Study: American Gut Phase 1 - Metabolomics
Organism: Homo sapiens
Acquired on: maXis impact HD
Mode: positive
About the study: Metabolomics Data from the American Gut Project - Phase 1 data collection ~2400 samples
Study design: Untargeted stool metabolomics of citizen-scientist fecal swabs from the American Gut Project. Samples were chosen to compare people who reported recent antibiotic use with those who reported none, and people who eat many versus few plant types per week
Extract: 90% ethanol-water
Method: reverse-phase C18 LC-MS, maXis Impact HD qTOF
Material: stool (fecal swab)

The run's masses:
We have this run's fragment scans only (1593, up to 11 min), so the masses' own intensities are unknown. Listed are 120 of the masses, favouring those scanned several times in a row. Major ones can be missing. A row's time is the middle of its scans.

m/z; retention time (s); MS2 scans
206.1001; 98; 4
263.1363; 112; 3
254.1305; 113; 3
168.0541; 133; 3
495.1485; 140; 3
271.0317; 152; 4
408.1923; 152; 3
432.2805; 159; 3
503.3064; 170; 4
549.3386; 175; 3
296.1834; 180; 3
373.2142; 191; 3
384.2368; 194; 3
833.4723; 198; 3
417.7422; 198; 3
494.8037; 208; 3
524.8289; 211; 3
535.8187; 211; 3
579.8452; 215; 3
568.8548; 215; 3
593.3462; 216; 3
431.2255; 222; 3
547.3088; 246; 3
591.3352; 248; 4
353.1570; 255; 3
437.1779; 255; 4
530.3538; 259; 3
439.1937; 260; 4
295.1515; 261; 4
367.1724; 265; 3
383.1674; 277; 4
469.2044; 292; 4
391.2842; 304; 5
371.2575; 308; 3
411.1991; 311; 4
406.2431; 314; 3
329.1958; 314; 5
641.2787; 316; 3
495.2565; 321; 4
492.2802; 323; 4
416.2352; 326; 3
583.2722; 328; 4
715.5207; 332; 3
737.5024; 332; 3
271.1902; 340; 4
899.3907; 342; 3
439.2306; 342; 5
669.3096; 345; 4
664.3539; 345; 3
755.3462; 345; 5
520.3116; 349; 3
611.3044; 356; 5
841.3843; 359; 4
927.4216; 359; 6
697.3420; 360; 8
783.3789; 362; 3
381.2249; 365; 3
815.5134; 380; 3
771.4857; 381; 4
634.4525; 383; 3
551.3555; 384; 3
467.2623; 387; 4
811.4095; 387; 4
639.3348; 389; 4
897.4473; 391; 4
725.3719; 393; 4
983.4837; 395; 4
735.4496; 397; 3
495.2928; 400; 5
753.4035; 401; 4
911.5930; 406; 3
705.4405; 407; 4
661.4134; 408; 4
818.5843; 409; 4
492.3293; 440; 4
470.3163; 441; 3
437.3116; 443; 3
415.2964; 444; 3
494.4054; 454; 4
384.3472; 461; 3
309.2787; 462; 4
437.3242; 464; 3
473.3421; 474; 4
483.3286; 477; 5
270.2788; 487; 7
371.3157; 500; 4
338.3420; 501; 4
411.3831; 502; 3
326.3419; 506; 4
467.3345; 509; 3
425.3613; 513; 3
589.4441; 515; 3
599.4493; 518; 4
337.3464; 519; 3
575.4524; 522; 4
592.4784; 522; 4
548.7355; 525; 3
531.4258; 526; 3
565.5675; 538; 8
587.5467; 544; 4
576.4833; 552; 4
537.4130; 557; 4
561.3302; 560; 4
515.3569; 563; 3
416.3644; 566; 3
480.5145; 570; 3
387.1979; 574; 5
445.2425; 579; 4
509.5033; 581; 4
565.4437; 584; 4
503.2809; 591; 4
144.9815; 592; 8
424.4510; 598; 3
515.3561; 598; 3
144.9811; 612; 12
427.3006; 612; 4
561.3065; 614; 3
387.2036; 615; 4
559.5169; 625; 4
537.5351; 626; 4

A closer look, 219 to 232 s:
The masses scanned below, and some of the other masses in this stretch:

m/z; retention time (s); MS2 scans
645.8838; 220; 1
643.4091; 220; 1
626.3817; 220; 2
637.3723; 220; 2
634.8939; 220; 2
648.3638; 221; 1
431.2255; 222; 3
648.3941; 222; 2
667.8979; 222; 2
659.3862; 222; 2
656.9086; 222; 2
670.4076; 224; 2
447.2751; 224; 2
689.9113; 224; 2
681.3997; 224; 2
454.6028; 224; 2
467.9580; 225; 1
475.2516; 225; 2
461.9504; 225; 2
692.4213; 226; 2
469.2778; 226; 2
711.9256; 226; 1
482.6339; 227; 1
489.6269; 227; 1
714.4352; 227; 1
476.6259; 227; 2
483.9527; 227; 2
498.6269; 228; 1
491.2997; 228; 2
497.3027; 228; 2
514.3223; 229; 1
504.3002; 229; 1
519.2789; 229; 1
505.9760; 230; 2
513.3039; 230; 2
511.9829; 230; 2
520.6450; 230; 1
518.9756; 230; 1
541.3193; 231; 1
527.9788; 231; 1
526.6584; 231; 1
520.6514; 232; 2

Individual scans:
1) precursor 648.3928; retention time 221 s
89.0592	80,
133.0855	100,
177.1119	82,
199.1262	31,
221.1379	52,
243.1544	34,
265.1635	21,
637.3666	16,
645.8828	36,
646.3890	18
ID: Tentative composition C32H58NO12+. A better scan would help confirm this.
Fragment ions: 265.1635 C12H25O6+ | 221.1379 C10H21O5+ | 89.0592 C4H9O2+

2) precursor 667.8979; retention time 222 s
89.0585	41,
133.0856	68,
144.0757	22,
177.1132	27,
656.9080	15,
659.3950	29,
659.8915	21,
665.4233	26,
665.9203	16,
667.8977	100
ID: By mass alone: 144.0757 C5H10N3O2+. Formula: undetermined. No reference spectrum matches.

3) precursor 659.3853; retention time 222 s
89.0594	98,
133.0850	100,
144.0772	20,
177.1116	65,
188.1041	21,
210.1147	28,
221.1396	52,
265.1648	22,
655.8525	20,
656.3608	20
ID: Tentative composition C32H51N8O7+. The call may need more than this one scan.
Structure candidates for C32H50N8O7 [M+H]+, most likely first: CC(C)CC(NC(=O)C(Cc1cnc[nH]1)NC(=O)C(N)C(C)C)C(=O)N1CCCC1C(=O)N1CCCC1C(=O)N1CCCC1C(=O)O (0.18) | CCC(C)C(NC(=O)C(Cc1cnc[nH]1)NC(=O)C(N)C(C)C)C(=O)N1CCCC1C(=O)N1CCCC1C(=O)N1CCCC1C(=O)O (in silico) (0.03) | not listed (0.79)
Fragment ions: 210.1147 C14H14N2+• | 144.0772 C5H10N3O2+

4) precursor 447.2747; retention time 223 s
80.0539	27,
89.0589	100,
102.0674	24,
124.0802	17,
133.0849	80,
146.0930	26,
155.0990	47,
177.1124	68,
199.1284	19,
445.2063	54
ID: Tentative composition C26H39O6+. This ion alone may not settle the call.

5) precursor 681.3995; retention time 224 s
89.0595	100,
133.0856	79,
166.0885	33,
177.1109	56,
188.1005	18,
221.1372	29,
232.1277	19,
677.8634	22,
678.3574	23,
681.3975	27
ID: By mass alone: 89.0595 C4H9O2+. Often a marker: 89.0595 (polyethylene glycol unit); isomers are possible. Formula: undetermined. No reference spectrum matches.

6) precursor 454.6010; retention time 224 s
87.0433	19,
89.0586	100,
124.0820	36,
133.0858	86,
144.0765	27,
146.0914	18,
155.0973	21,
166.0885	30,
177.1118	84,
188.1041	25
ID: By mass alone: 146.0914 C5H12N3O2+, 89.0586 C4H9O2+, 87.0433 C4H7O2+. Often a marker: 89.0586 (polyethylene glycol unit); isomers are possible. Formula: undetermined. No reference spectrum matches.

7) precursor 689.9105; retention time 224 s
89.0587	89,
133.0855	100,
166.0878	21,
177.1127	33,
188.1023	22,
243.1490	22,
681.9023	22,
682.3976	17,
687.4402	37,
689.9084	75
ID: By mass alone: 89.0587 C4H9O2+. Often a marker: 89.0587 (polyethylene glycol unit); isomers are possible. Formula: undetermined. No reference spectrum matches.

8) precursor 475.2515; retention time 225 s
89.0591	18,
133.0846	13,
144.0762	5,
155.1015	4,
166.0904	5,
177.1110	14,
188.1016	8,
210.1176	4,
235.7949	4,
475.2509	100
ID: Tentative composition C21H40NaO10+. This ion alone may not settle the call.

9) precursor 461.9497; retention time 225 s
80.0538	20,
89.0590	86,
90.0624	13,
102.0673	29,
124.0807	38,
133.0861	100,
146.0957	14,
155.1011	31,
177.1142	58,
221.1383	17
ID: By mass alone: 146.0957 C10H12N+, 89.0590 C4H9O2+. Often a marker: 89.0590 (polyethylene glycol unit); isomers are possible. Formula: undetermined. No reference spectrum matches.

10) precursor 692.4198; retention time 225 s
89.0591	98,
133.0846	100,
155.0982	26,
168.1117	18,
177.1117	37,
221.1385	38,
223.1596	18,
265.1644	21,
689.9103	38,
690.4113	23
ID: Tentative composition C34H62NO13+. A better scan would help confirm this.

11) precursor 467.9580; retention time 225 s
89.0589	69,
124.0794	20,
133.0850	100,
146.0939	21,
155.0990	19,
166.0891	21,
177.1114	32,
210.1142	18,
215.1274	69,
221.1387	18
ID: By mass alone: 89.0589 C4H9O2+. Often a marker: 89.0589 (polyethylene glycol unit); isomers are possible. Formula: undetermined. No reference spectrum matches.

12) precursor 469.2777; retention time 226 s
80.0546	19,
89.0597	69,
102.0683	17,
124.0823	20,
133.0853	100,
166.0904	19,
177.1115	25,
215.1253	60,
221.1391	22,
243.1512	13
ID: Tentative composition C25H41O8+. A better scan would help confirm this.
Fragment ions: 221.1391 C10H21O5+ | 89.0597 C4H9O2+

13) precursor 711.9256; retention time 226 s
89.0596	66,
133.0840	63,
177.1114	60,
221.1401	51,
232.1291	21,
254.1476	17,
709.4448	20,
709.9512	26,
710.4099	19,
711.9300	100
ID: By mass alone: 89.0596 C4H9O2+. Often a marker: 89.0596 (polyethylene glycol unit); isomers are possible. Formula: undetermined. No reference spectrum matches.

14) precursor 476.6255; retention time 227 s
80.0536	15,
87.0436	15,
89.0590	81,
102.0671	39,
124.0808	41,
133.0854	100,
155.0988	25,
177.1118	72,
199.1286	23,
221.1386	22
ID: By mass alone: 89.0590 C4H9O2+, 87.0436 C4H7O2+. Often a marker: 89.0590 (polyethylene glycol unit); isomers are possible. Formula: undetermined. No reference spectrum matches.

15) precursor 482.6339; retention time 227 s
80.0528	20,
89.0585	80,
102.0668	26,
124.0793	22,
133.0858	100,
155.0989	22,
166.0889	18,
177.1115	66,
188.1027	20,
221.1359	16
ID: By mass alone: 89.0585 C4H9O2+. Often a marker: 89.0585 (polyethylene glycol unit); isomers are possible. Formula: undetermined. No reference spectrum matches.

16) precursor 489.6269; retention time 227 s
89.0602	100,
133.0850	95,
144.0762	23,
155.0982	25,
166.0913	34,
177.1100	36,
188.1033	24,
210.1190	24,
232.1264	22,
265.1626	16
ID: By mass alone: 144.0762 C5H10N3O2+, 89.0602 C4H9O2+. Often a marker: 89.0602 (polyethylene glycol unit); isomers are possible. Formula: undetermined. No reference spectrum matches.

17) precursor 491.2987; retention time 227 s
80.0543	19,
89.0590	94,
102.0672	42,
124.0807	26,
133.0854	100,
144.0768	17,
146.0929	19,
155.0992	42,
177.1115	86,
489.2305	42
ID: Tentative composition C28H43O7+. This ion alone may not settle the call.

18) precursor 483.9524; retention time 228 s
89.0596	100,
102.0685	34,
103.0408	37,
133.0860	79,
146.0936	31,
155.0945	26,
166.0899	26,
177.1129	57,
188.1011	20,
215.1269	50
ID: By mass alone: 89.0596 C4H9O2+. Often a marker: 89.0596 (polyethylene glycol unit); isomers are possible. Formula: undetermined. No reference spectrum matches.

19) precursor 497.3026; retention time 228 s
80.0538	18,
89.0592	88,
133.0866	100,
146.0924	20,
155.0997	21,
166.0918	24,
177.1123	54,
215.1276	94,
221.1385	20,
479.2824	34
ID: By mass alone: 89.0592 C4H9O2+. Often a marker: 89.0592 (polyethylene glycol unit); isomers are possible. Formula: undetermined. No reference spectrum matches.

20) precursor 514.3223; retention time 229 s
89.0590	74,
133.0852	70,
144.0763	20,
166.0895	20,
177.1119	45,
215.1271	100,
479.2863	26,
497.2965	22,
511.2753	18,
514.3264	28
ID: Likely formula C23H44O11 ([M+NH4]+, ion C23H48NO11+).
Structure candidates for C23H44O11 [M+NH4]+, most likely first: O=C(O)CCCCCCCC(=O)OCCOCCOCCOCCOCCOCCOCCO (in silico) (0.18) | not listed (0.82)
Fragment ions: 514.3264 precursor | 497.2965 C23H45O11+ loss of NH3 | 479.2863 C23H43O10+ loss of H2O + NH3 | 215.1271 C11H19O4+ | 89.0590 C4H9O2+

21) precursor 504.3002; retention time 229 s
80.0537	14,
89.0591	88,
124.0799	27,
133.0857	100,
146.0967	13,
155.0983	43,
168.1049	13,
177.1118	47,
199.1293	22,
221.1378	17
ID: Tentative composition C21H46NO12+. A better scan would help confirm this.
Fragment ions: 221.1378 C10H21O5+ | 146.0967 C10H12N+ | 89.0591 C4H9O2+

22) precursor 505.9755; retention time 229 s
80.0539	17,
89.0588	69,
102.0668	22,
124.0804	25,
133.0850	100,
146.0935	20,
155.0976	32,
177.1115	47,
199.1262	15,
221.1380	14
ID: By mass alone: 89.0588 C4H9O2+. Often a marker: 89.0588 (polyethylene glycol unit); isomers are possible. Formula: undetermined. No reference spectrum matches.

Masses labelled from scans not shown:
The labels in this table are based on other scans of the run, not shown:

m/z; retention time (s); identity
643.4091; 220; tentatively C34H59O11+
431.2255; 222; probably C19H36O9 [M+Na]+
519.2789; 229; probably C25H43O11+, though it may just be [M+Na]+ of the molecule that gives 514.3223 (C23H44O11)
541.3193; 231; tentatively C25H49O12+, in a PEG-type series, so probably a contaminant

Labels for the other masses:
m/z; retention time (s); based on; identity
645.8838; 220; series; likely an ethoxylated polymer, in a series with steps of C2H4O
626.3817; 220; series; likely an ethoxylated polymer, in a series with steps of C2H4O
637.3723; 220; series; likely an ethoxylated polymer, in a series with steps of C2H4O
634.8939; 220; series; likely an ethoxylated polymer, in a series with steps of C2H4O
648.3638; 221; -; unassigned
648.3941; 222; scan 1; tentatively C32H58NO12+, in a PEG-type series, so probably a contaminant
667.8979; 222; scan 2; unassigned
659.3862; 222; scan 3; tentatively C32H51N8O7+
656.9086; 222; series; likely an ethoxylated polymer, in a series with steps of C2H4O
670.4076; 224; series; likely an ethoxylated polymer, in a series with steps of C2H4O
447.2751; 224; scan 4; tentatively C26H39O6+, in a PEG-type series, so probably a contaminant
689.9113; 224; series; likely an ethoxylated polymer, in a series with steps of C2H4O
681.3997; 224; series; likely an ethoxylated polymer, in a series with steps of C2H4O
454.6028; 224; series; likely an ethoxylated polymer, in a series with steps of C2H4O
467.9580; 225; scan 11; unassigned
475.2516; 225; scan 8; tentatively C21H40NaO10+
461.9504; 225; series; likely an ethoxylated polymer, in a series with steps of C2H4O
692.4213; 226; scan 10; tentatively C34H62NO13+, in a PEG-type series, so probably a contaminant
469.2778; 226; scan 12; tentatively C25H41O8+, in a PEG-type series, so probably a contaminant
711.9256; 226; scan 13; unassigned
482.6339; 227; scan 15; unassigned
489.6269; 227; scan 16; unassigned
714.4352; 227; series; likely an ethoxylated polymer, in a series with steps of C2H4O
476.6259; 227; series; likely an ethoxylated polymer, in a series with steps of C2H4O
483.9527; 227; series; likely an ethoxylated polymer, in a series with steps of C2H4O
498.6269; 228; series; likely an ethoxylated polymer, in a series with steps of C2H4O
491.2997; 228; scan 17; tentatively C28H43O7+, in a PEG-type series, so probably a contaminant
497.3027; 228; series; likely an ethoxylated polymer, in a series with steps of C2H4O
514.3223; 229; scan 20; probably C23H44O11 [M+NH4]+
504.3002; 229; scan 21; tentatively C21H46NO12+
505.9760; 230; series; likely an ethoxylated polymer, in a series with steps of C2H4O
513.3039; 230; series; likely an ethoxylated polymer, in a series with steps of C2H4O
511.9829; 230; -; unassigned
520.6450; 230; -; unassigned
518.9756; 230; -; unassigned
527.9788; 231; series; likely an ethoxylated polymer, in a series with steps of C2H4O
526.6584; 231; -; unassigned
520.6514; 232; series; likely an ethoxylated polymer, in a series with steps of C2H4O